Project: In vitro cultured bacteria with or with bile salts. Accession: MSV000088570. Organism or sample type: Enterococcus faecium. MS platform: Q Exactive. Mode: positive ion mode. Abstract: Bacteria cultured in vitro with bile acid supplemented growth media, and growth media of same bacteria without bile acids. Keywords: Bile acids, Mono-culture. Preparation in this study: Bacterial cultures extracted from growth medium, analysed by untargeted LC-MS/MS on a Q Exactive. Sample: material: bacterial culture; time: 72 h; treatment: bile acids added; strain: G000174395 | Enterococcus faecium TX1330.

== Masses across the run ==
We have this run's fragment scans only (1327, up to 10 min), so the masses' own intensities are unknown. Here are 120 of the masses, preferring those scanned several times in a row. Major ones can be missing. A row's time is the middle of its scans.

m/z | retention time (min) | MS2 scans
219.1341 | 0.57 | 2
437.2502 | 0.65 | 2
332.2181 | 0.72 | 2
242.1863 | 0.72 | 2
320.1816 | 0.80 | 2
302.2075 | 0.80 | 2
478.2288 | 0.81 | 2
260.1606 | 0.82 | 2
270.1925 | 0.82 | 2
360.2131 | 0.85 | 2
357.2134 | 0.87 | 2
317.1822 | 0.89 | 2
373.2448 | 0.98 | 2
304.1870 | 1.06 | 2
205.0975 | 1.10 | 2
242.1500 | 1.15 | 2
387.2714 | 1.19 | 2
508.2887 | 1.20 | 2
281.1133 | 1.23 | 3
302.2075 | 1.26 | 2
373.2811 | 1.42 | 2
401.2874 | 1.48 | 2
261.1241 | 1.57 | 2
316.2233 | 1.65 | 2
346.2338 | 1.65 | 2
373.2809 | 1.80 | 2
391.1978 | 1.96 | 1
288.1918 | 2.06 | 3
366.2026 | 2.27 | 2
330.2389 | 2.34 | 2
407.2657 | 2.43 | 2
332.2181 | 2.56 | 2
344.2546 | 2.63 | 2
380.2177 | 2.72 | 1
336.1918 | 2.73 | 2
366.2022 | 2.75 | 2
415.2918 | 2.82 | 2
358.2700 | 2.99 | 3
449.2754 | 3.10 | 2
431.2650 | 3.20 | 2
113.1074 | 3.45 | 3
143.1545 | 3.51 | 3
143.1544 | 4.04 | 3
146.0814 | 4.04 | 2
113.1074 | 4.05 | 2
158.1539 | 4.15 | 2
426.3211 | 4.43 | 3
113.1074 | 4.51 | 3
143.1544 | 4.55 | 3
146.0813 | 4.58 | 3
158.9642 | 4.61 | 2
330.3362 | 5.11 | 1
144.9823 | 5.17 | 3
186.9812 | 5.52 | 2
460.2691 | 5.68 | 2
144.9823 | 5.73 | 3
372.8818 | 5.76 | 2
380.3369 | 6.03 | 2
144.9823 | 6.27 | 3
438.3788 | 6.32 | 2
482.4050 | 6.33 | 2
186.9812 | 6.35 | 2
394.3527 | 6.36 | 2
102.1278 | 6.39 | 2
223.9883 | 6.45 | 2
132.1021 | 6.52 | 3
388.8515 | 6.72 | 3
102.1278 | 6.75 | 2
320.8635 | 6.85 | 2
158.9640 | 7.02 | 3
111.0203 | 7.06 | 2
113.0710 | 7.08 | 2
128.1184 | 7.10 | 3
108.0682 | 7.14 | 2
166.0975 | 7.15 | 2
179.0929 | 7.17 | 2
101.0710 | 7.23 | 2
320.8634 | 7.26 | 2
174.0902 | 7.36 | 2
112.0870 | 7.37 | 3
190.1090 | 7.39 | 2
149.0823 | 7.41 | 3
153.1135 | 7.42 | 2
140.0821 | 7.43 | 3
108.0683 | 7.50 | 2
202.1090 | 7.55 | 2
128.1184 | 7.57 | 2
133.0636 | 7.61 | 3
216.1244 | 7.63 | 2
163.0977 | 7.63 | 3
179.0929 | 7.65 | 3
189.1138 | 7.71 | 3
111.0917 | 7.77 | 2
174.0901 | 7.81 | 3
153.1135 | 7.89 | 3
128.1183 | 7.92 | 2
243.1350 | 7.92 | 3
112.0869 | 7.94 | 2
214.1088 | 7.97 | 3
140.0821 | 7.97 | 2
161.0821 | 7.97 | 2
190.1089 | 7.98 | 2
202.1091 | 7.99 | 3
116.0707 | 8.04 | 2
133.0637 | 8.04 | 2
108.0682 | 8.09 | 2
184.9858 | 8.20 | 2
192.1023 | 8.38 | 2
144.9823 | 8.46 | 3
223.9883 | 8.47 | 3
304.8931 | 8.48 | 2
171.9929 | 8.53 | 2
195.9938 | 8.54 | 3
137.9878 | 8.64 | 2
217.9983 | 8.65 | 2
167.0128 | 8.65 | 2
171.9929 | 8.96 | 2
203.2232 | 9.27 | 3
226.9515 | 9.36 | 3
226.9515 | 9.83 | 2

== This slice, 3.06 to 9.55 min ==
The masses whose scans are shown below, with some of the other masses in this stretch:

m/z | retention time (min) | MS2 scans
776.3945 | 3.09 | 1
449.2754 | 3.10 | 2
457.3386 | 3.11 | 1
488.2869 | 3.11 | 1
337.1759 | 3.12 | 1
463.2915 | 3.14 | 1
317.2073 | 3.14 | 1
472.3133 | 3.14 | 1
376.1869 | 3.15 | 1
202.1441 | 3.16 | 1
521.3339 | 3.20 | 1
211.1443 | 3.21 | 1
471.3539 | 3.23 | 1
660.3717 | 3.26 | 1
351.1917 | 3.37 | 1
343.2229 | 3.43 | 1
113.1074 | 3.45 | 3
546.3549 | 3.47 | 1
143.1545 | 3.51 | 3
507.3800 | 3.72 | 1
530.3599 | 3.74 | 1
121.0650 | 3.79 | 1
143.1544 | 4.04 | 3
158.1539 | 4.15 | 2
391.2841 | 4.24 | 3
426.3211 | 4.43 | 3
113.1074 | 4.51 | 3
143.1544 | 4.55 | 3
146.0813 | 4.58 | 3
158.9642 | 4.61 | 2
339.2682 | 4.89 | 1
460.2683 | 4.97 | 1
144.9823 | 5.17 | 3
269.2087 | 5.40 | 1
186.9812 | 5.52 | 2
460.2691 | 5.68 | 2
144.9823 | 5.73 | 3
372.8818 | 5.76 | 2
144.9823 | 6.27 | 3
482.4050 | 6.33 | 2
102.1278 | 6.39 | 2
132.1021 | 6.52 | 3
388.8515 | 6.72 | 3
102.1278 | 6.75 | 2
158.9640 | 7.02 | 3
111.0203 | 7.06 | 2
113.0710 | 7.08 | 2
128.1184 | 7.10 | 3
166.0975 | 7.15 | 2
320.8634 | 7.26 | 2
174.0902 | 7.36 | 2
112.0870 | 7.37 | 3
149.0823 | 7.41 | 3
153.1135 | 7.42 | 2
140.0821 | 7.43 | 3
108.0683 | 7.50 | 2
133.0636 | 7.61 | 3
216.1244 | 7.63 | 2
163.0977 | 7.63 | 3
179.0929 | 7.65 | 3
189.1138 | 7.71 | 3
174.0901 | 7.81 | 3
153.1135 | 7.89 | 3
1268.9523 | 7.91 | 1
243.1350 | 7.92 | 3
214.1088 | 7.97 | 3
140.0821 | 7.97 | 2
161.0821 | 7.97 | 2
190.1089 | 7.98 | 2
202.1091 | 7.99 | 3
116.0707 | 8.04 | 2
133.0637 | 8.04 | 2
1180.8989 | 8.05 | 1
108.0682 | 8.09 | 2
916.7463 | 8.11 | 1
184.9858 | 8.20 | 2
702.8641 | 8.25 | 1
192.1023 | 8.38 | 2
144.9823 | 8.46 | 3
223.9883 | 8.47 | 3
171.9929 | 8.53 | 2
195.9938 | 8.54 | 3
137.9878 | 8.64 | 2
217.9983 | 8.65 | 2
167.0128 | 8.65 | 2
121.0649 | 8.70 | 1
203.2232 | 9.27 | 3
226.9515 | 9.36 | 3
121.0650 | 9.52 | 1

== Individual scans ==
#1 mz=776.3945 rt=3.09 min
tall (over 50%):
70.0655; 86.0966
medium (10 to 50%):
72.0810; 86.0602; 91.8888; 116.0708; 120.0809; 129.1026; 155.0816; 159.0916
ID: Small ions: 159.0916 C10H11N2+, 155.0816 C7H11N2O2+, 129.1026 C6H13N2O+, 120.0809 C8H10N+, 116.0708 C5H10NO2+, 86.0966 C5H12N+, 86.0602 C4H8NO+, 72.0810 C4H10N+, 70.0655 C4H8N+. Possible markers: 120.0809 (phenylalanine immonium), 86.0966 (leucine or isoleucine immonium), 70.0655 (proline immonium).

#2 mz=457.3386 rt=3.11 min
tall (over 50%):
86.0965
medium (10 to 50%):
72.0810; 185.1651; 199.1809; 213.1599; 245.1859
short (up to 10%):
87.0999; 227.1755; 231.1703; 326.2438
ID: Likely formula C23H44N4O5 ([M+H]+, ion C23H45N4O5+).
Fragment ions: m/z 72.0810 C4H10N+; m/z 86.0965 C5H12N+; m/z 185.1651 C10H21N2O+; m/z 199.1809 C11H23N2O+; m/z 213.1599 C11H21N2O2+; m/z 227.1755 C12H23N2O2+; m/z 231.1703 C11H23N2O3+; m/z 245.1859 C12H25N2O3+; m/z 326.2438 C17H32N3O3+

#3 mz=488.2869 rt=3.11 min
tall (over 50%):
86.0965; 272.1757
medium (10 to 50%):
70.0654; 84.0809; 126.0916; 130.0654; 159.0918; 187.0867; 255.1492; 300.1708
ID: Likely formula C25H37N5O5 ([M+H]+, ion C25H38N5O5+).
Fragment ions: m/z 70.0654 C4H8N+; m/z 84.0809 C5H10N+; m/z 86.0965 C5H12N+; m/z 126.0916 C7H12NO+; m/z 130.0654 C9H8N+; m/z 159.0918 C10H11N2+; m/z 187.0867 C11H11N2O+; m/z 255.1492 C16H19N2O+; m/z 272.1757 C16H22N3O+; m/z 300.1708 C17H22N3O2+

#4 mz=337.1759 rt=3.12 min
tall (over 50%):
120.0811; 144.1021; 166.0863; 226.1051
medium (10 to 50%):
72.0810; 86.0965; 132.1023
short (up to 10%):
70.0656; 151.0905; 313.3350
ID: Likely formula C17H24N2O5 ([M+H]+, ion C17H25N2O5+). Likely class: Carboxylic acids and derivatives.
Possible structures for C17H24N2O5 [M+H]+ (probability): CC(O)C(=O)NC(C(=O)NC(Cc1ccccc1)C(=O)O)C(C)C (in silico) 22%; not listed 78%
Fragment ions: m/z 70.0656 C4H8N+; m/z 72.0810 C4H10N+; m/z 86.0965 C5H12N+; m/z 120.0811 C8H10N+; m/z 132.1023 C6H14NO2+; m/z 144.1021 C7H14NO2+; m/z 166.0863 C9H12NO2+

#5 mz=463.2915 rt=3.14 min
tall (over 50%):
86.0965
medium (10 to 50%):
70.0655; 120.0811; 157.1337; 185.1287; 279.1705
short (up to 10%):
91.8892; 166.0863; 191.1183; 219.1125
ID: Likely formula C24H38N4O5 ([M+H]+, ion C24H39N4O5+).
Fragment ions: m/z 70.0655 C4H8N+; m/z 86.0965 C5H12N+; m/z 120.0811 C8H10N+; m/z 157.1337 C8H17N2O+; m/z 166.0863 C9H12NO2+; m/z 185.1287 C9H17N2O2+; m/z 191.1183 C11H15N2O+; m/z 219.1125 C12H15N2O2+; m/z 279.1705 C15H23N2O3+

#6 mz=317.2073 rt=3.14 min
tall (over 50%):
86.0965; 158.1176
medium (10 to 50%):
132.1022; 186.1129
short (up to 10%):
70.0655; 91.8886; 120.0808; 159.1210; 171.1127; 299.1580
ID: Likely formula C15H28N2O5 ([M+H]+, ion C15H29N2O5+). Likely class: Carboxylic acids and derivatives.
Fragment ions: m/z 86.0965 C5H12N+; m/z 120.0808 C8H10N+; m/z 132.1022 C6H14NO2+; m/z 158.1176 C8H16NO2+; m/z 186.1129 C9H16NO3+

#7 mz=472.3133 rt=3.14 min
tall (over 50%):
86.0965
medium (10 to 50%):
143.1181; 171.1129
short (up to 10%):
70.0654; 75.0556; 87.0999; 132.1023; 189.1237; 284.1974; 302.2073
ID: Likely formula C22H41N5O6 ([M+H]+, ion C22H42N5O6+).
Possible structures for C22H41N5O6 [M+H]+ (probability): CC(C)CC(NC(=O)CNC(=O)C(CC(C)C)NC(=O)C(CC(C)C)NC(=O)CN)C(=O)O (in silico) 11%; not listed 89%
Fragment ions: m/z 70.0654 C4H8N+; m/z 86.0965 C5H12N+; m/z 132.1023 C6H14NO2+; m/z 143.1181 C7H15N2O+; m/z 171.1129 C8H15N2O2+; m/z 189.1237 C8H17N2O3+; m/z 284.1974 C14H26N3O3+; m/z 302.2073 C14H28N3O4+

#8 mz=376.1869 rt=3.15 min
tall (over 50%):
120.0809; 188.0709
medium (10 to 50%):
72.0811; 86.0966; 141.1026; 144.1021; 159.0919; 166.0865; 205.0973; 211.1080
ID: Likely formula C19H25N3O5 ([M+H]+, ion C19H26N3O5+).
Fragment ions: m/z 72.0811 C4H10N+; m/z 86.0966 C5H12N+; m/z 120.0809 C8H10N+; m/z 141.1026 C7H13N2O+; m/z 144.1021 C7H14NO2+; m/z 159.0919 C10H11N2+; m/z 166.0865 C9H12NO2+; m/z 188.0709 C11H10NO2+; m/z 205.0973 C11H13N2O2+; m/z 211.1080 C10H15N2O3+

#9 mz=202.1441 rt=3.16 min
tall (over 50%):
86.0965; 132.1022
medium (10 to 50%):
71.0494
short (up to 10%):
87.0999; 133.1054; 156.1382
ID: Likely formula C10H19NO3 ([M+H]+, ion C10H20NO3+). Likely class: Carboxylic acids and derivatives.
Fragment ions: m/z 71.0494 C4H7O+; m/z 86.0965 C5H12N+; m/z 132.1022 C6H14NO2+; m/z 156.1382 C9H18NO+

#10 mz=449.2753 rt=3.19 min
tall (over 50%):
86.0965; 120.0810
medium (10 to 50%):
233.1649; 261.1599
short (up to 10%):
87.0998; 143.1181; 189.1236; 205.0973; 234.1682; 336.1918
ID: Likely formula C23H36N4O5 ([M+H]+, ion C23H37N4O5+). Likely class: Polypeptides.
Fragment ions: m/z 86.0965 C5H12N+; m/z 120.0810 C8H10N+; m/z 143.1181 C7H15N2O+; m/z 189.1236 C8H17N2O3+; m/z 205.0973 C11H13N2O2+; m/z 233.1649 C14H21N2O+; m/z 261.1599 C15H21N2O2+; m/z 336.1918 C17H26N3O4+

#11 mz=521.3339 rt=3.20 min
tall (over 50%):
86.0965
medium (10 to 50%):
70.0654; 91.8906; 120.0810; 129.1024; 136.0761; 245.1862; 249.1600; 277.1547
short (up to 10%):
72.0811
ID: Likely formula C27H44N4O6 ([M+H]+, ion C27H45N4O6+).
Fragment ions: m/z 70.0654 C4H8N+; m/z 72.0811 C4H10N+; m/z 86.0965 C5H12N+; m/z 120.0810 C8H10N+; m/z 129.1024 C6H13N2O+; m/z 136.0761 C8H10NO+; m/z 245.1862 C12H25N2O3+; m/z 249.1600 C14H21N2O2+; m/z 277.1547 C15H21N2O3+

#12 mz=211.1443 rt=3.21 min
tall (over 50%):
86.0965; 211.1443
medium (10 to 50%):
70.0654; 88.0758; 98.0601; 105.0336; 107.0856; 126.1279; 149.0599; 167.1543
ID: Likely formula C11H18N2O2 ([M+H]+, ion C11H19N2O2+). Likely class: Carboxylic acids and derivatives.
Possible structures for C11H18N2O2 [M+H]+ (probability): Cyclo(proline-leucine), CC(C)CC1NC(=O)C2CCCN2C1=O 44%; not listed 56%
Fragment ions: m/z 70.0654 C4H8N+; m/z 86.0965 C5H12N+; m/z 88.0758 C4H10NO+; m/z 98.0601 C5H8NO+; m/z 105.0336 C7H5O+; m/z 107.0856 C8H11+; m/z 126.1279 C8H16N+; m/z 167.1543 C10H19N2+; m/z 211.1443 C11H19N2O2+ (precursor)

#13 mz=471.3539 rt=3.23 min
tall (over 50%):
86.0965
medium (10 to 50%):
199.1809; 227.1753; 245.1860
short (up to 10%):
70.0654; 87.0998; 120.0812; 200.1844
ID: The ion is C24H47N4O5+.
Fragment ions: m/z 86.0965 C5H12N+; m/z 120.0812 C8H10N+; m/z 199.1809 C11H23N2O+; m/z 227.1753 C12H23N2O2+; m/z 245.1860 C12H25N2O3+

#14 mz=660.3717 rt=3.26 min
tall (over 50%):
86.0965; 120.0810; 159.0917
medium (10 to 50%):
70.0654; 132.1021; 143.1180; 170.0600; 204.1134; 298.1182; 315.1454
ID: Likely formula C32H49N7O8 ([M+H]+, ion C32H50N7O8+).
Fragment ions: m/z 70.0654 C4H8N+; m/z 86.0965 C5H12N+; m/z 120.0810 C8H10N+; m/z 132.1021 C6H14NO2+; m/z 143.1180 C7H15N2O+; m/z 159.0917 C10H11N2+; m/z 170.0600 C11H8NO+; m/z 204.1134 C11H14N3O+; m/z 298.1182 C16H16N3O3+

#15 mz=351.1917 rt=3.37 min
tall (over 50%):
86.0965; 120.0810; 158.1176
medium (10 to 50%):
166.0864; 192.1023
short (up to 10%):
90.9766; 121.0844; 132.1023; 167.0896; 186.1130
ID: Likely formula C18H26N2O5 ([M+H]+, ion C18H27N2O5+).
Possible structures for C18H26N2O5 [M+H]+ (probability): CCC(C)C(NC(=O)C(C)O)C(=O)NC(Cc1ccccc1)C(=O)O (in silico) 15%; CC(C)CC(NC(=O)C(C)O)C(=O)NC(Cc1ccccc1)C(=O)O (in silico) 3%; not listed 82%
Fragment ions: m/z 86.0965 C5H12N+; m/z 120.0810 C8H10N+; m/z 132.1023 C6H14NO2+; m/z 158.1176 C8H16NO2+; m/z 166.0864 C9H12NO2+; m/z 186.1130 C9H16NO3+; m/z 192.1023 C11H14NO2+

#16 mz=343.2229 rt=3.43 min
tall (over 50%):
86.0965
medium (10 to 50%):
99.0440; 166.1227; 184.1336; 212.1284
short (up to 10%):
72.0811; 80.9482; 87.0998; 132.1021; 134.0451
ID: Likely formula C17H30N2O5 ([M+H]+, ion C17H31N2O5+). Likely class: Carboxylic acids and derivatives.
Possible structures for C17H30N2O5 [M+H]+ (probability): CC(=O)CCC(=O)NC(CC(C)C)C(=O)NC(CC(C)C)C(=O)O (in silico) 12%; not listed 88%
Fragment ions: m/z 72.0811 C4H10N+; m/z 86.0965 C5H12N+; m/z 99.0440 C5H7O2+; m/z 132.1021 C6H14NO2+; m/z 134.0451 C4H8NO4+; m/z 166.1227 C10H16NO+; m/z 184.1336 C10H18NO2+; m/z 212.1284 C11H18NO3+

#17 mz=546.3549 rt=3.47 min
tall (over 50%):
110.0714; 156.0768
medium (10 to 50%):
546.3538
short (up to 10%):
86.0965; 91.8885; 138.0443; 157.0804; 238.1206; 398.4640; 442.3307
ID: Tentatively CC(CCC(=O)O)C1CCC2C3C(O)CC4CC(NC(Cc5cnc[nH]5)C(=O)O)CCC4(C)C3CC(O)C12C (C30H47N3O6, [M+H]+). Likely class: Carboxylic acids and derivatives.
Possible structures for C30H47N3O6 [M+H]+ (probability): CC(CCC(=O)O)C1CCC2C3C(O)CC4CC(NC(Cc5cnc[nH]5)C(=O)O)CCC4(C)C3CC(O)C12C 54%; not listed 46%
Fragment ions: m/z 86.0965 C5H12N+; m/z 110.0714 C5H8N3+; m/z 156.0768 C6H10N3O2+; m/z 442.3307 C28H44NO3+; m/z 546.3538 C30H48N3O6+ (precursor)

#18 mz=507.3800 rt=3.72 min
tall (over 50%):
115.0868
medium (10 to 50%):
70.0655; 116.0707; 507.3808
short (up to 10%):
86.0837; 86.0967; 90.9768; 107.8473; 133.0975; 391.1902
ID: The ion is C29H51N2O5+.
Fragment ions: m/z 70.0655 C4H8N+; m/z 86.0967 C5H12N+; m/z 115.0868 C5H11N2O+; m/z 116.0707 C5H10NO2+; m/z 133.0975 C5H13N2O2+; m/z 507.3808 C29H51N2O5+ (precursor)

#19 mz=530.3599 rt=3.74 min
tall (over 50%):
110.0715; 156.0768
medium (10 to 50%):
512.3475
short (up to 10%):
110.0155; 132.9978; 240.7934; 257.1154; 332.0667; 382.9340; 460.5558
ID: Likely His-CDCA, CC(CCC(=O)NC(Cc1cnc[nH]1)C(=O)O)C1CCC2C3C(O)CC4CC(O)CCC4(C)C3CCC12C or a close isomer (C30H47N3O5, [M+H]+). Likely class: Steroids and steroid derivatives.
Fragment ions: m/z 110.0715 C5H8N3+; m/z 156.0768 C6H10N3O2+; m/z 512.3475 C30H46N3O4+

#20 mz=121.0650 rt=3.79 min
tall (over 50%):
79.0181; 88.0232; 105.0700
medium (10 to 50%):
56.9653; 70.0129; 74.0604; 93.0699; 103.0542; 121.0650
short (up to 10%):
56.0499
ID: The ion is C8H9O+.

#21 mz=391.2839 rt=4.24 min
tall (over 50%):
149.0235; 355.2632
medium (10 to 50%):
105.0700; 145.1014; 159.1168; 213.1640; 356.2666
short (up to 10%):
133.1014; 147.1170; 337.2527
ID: Likely 12-Ketolithocholic acid, CC(CCC(=O)O)C1CCC2C3CCC4CC(O)CCC4(C)C3CC(=O)C12C or a close isomer (C24H38O4, [M+H]+). Likely class: Steroids and steroid derivatives.
Possible structures for C24H38O4 [M+H]+ (probability): 12-Ketolithocholic acid, CC(CCC(=O)O)C1CCC2C3CCC4CC(O)CCC4(C)C3CC(=O)C12C 28%; 3beta-Hydroxy-11-oxo-5beta-cholan-24-oic Acid, CC(CCC(=O)O)C1CCC2C3CCC4CC(O)CCC4(C)C3C(=O)CC12C 12%; 3alpha,7beta-Dihydroxy-5beta-chol-22-en-24-oic Acid, CC(C=CC(=O)O)C1CCC2C3C(O)CC4CC(O)CCC4(C)C3CCC12C 6%; 7beta-Hydroxy-12-oxo-5beta-cholan-24-oic Acid, CC(CCC(=O)O)C1CCC2C3C(O)CC4CCCCC4(C)C3CC(=O)C12C 5%; not listed 49%
Fragment ions: m/z 105.0700 C8H9+; m/z 133.1014 C10H13+; m/z 145.1014 C11H13+; m/z 147.1170 C11H15+; m/z 149.0235 C8H5O3+; m/z 159.1168 C12H15+; m/z 213.1640 C16H21+; m/z 337.2527 C24H33O+; m/z 355.2632 C24H35O2+

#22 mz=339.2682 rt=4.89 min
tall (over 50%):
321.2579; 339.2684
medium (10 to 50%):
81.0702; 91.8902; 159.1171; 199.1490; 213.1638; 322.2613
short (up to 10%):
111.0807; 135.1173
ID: Tentative composition C24H35O+.
Possible structures (probability): CC12CCC3C(CCC4CC(=C5C=CC=C5)CCC43C)C1CCC2O as [M+H]+ 15%; CC#CC(C)(O)C1CCC2C3CC=C4CC(O)CCC4(C)C3CCC21C as [M+H-H2O]+ 3%; not listed 82%
Fragment ions: m/z 81.0702 C6H9+; m/z 111.0807 C7H11O+; m/z 135.1173 C10H15+; m/z 159.1171 C12H15+; m/z 199.1490 C15H19+; m/z 213.1638 C16H21+; m/z 321.2579 C24H33+; m/z 339.2684 C24H35O+ (precursor)

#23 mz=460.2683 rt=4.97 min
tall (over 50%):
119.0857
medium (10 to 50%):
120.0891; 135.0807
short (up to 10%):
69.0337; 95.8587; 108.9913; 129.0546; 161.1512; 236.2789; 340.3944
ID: Tentative composition C26H38NO6+. A better scan would help confirm this.
Fragment ions: m/z 69.0337 C4H5O+; m/z 119.0857 C9H11+; m/z 129.0546 C6H9O3+; m/z 135.0807 C9H11O+

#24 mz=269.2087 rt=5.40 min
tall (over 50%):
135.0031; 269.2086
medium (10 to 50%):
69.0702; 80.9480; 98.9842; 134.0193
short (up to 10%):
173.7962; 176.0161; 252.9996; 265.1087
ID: Tentative composition C14H30NaO3+. Another ion of the same compound would help confirm this. Much of the strong signal is not assigned to this ion.

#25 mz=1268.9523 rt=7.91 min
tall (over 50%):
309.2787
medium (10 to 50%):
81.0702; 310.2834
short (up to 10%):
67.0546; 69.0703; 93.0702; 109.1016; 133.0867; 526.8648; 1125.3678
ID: Small ions: 81.0702 C6H9+, 69.0703 C5H9+, 67.0546 C5H7+.

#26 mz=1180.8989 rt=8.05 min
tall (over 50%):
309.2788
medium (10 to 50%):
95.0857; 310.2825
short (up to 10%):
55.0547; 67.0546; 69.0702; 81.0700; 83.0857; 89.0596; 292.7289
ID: Tentative composition C64H126NO17+.
Possible structures for C64H122O17 [M+NH4]+ (probability): CCCCCCCCC=CCCCCCCCC(=O)OCCOCCOCCOCCOCCOCCOCCOCCOCCOCCOCCOCCOCCOCCOC(=O)CCCCCCCC=CCCCCCCCC (in silico) 17%; not listed 83%
Fragment ions: m/z 55.0547 C4H7+; m/z 69.0702 C5H9+; m/z 81.0700 C6H9+; m/z 83.0857 C6H11+; m/z 95.0857 C7H11+; m/z 309.2788 C20H37O2+

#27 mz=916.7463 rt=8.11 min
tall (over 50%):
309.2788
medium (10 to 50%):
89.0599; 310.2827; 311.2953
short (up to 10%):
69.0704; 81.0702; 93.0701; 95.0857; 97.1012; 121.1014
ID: Small ions: 121.1014 C9H13+, 95.0857 C7H11+, 89.0599 C4H9O2+, 69.0704 C5H9+.

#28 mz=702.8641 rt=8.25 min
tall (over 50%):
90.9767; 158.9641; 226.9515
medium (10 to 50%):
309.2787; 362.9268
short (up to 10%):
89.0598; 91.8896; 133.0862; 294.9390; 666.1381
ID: Small ions: 133.0862 C6H13O3+, 89.0598 C4H9O2+.

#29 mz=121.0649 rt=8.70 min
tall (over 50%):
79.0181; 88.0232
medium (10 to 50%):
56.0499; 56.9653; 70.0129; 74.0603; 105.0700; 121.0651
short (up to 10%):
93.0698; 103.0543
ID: The ion is C8H9O+.

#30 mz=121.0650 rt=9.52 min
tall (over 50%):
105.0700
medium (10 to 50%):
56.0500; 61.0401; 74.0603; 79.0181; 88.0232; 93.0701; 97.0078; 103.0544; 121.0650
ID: The ion is C8H9O+.

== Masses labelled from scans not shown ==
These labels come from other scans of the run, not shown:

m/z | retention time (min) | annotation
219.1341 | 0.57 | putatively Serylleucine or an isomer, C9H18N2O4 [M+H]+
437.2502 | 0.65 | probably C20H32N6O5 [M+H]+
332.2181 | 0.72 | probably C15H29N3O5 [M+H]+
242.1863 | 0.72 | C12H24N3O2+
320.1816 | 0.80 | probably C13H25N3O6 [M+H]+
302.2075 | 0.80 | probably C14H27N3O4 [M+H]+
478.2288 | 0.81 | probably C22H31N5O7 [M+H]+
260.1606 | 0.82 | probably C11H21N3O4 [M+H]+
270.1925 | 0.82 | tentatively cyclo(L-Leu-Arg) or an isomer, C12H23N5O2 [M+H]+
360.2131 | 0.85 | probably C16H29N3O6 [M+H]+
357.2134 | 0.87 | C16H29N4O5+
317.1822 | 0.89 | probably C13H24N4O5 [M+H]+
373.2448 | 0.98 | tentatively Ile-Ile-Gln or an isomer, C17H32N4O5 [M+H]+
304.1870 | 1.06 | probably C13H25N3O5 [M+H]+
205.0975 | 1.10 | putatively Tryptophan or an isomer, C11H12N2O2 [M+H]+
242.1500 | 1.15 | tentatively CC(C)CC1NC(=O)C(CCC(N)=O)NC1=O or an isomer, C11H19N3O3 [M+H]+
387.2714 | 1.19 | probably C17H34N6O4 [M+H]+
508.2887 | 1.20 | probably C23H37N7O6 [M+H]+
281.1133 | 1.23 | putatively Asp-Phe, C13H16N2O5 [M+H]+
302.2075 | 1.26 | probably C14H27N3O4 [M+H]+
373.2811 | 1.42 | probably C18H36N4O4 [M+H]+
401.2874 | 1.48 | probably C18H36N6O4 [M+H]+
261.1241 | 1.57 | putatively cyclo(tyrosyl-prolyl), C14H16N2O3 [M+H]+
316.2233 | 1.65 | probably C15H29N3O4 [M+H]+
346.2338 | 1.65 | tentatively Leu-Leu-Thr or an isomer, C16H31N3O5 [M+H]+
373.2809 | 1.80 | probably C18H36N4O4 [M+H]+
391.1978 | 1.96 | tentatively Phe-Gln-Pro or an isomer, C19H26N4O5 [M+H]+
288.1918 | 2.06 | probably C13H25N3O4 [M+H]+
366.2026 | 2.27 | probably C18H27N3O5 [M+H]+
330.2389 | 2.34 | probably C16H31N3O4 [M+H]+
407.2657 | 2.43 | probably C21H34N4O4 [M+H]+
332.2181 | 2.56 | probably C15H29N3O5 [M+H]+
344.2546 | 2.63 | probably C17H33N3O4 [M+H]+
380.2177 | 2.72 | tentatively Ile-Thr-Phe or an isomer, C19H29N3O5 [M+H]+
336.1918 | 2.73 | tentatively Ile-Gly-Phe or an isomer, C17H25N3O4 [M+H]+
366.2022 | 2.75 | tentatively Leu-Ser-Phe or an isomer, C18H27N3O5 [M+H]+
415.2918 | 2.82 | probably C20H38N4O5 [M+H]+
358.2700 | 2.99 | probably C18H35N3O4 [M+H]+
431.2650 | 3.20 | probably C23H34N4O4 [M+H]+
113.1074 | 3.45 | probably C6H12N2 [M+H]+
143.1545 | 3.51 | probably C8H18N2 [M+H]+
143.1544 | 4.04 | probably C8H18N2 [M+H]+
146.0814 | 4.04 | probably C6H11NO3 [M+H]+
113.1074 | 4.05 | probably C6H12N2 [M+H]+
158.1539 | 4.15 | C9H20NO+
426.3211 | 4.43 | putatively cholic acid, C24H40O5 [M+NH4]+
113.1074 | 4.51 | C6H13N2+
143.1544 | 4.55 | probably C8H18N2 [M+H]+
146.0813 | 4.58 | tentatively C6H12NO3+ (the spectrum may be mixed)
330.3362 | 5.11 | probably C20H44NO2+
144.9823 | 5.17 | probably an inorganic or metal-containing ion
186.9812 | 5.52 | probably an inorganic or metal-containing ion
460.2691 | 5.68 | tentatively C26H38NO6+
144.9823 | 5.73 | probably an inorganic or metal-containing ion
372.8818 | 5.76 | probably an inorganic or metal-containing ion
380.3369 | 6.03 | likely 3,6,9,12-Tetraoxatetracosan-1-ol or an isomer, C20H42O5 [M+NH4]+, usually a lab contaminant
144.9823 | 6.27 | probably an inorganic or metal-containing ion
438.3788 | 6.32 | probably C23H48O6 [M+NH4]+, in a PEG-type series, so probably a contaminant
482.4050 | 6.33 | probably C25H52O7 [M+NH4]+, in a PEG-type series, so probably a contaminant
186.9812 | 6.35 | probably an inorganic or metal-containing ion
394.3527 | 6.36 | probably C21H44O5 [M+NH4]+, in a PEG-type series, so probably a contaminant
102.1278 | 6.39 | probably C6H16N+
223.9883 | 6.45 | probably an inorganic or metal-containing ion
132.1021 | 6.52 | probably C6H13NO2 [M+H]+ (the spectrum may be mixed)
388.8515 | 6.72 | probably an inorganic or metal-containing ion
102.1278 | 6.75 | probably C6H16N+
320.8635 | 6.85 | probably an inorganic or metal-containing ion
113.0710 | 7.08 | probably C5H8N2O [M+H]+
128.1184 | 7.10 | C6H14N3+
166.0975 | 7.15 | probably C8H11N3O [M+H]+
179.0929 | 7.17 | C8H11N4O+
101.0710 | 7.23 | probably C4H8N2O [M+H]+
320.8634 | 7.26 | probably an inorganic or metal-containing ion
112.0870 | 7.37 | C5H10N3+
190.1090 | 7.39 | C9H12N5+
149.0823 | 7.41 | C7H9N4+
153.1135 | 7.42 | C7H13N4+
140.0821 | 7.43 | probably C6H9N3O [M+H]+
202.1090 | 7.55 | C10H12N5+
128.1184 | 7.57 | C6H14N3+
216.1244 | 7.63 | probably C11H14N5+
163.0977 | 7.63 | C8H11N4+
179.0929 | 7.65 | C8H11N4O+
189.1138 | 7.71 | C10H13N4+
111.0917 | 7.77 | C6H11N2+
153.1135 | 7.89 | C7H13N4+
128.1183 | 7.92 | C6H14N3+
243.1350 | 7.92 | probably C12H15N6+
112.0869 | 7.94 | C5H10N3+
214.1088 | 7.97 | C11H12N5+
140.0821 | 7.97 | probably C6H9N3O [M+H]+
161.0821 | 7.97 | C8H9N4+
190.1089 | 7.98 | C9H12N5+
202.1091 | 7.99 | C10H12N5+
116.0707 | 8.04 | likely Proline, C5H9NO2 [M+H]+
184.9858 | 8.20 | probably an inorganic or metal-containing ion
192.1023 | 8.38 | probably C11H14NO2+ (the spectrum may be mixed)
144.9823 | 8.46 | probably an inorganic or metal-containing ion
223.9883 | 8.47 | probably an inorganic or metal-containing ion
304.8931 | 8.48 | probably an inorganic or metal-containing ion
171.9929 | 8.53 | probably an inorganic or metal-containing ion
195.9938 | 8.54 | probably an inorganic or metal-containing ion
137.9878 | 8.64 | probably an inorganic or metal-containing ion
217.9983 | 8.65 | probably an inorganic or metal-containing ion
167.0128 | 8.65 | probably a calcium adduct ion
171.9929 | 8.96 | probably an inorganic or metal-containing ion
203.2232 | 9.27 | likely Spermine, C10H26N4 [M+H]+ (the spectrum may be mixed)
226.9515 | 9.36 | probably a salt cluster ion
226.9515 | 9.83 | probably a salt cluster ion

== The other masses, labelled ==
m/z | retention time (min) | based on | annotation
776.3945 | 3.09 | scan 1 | unknown
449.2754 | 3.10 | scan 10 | probably C23H36N4O5 [M+H]+
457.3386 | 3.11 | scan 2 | probably C23H44N4O5 [M+H]+
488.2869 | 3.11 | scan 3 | probably C25H37N5O5 [M+H]+
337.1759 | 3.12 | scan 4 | probably C17H24N2O5 [M+H]+
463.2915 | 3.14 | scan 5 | probably C24H38N4O5 [M+H]+
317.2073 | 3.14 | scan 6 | probably C15H28N2O5 [M+H]+
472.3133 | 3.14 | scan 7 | probably C22H41N5O6 [M+H]+
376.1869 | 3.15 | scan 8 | probably C19H25N3O5 [M+H]+
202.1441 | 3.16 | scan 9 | probably C10H19NO3 [M+H]+
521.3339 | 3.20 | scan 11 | probably C27H44N4O6 [M+H]+
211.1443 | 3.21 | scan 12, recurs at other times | probably C11H18N2O2 [M+H]+ (perhaps background, or a peak's tail)
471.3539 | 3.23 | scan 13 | C24H47N4O5+
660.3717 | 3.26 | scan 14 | probably C32H49N7O8 [M+H]+
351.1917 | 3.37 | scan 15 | probably C18H26N2O5 [M+H]+
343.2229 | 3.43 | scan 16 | probably C17H30N2O5 [M+H]+
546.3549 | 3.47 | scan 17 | tentatively CC(CCC(=O)O)C1CCC2C3C(O)CC4CC(NC(Cc5cnc[nH]5)C(=O)O)CCC4(C)C3CC(O)C12C, C30H47N3O6 [M+H]+
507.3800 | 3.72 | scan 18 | C29H51N2O5+
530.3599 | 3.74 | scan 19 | likely His-CDCA or an isomer, C30H47N3O5 [M+H]+
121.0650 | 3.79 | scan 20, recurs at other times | probably C8H9O+ (perhaps background, or a peak's tail)
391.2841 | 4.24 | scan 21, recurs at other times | likely 12-Ketolithocholic acid or an isomer, C24H38O4 [M+H]+ (perhaps background, or a peak's tail)
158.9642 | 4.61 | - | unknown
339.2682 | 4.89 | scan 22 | tentatively C24H35O+
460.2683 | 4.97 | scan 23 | tentatively C26H38NO6+
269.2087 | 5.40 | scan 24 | tentatively C14H30NaO3+ (the spectrum may be mixed)
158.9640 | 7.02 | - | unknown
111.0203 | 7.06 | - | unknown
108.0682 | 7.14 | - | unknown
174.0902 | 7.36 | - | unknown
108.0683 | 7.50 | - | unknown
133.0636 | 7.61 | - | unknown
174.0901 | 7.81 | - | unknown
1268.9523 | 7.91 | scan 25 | unknown
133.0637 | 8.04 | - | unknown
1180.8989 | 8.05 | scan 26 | tentatively C64H126NO17+
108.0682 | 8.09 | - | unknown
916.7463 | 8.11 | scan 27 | unknown
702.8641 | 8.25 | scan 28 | unknown
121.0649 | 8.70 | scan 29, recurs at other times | probably C8H9O+ (perhaps background, or a peak's tail)
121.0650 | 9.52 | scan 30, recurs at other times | probably C8H9O+ (perhaps background, or a peak's tail)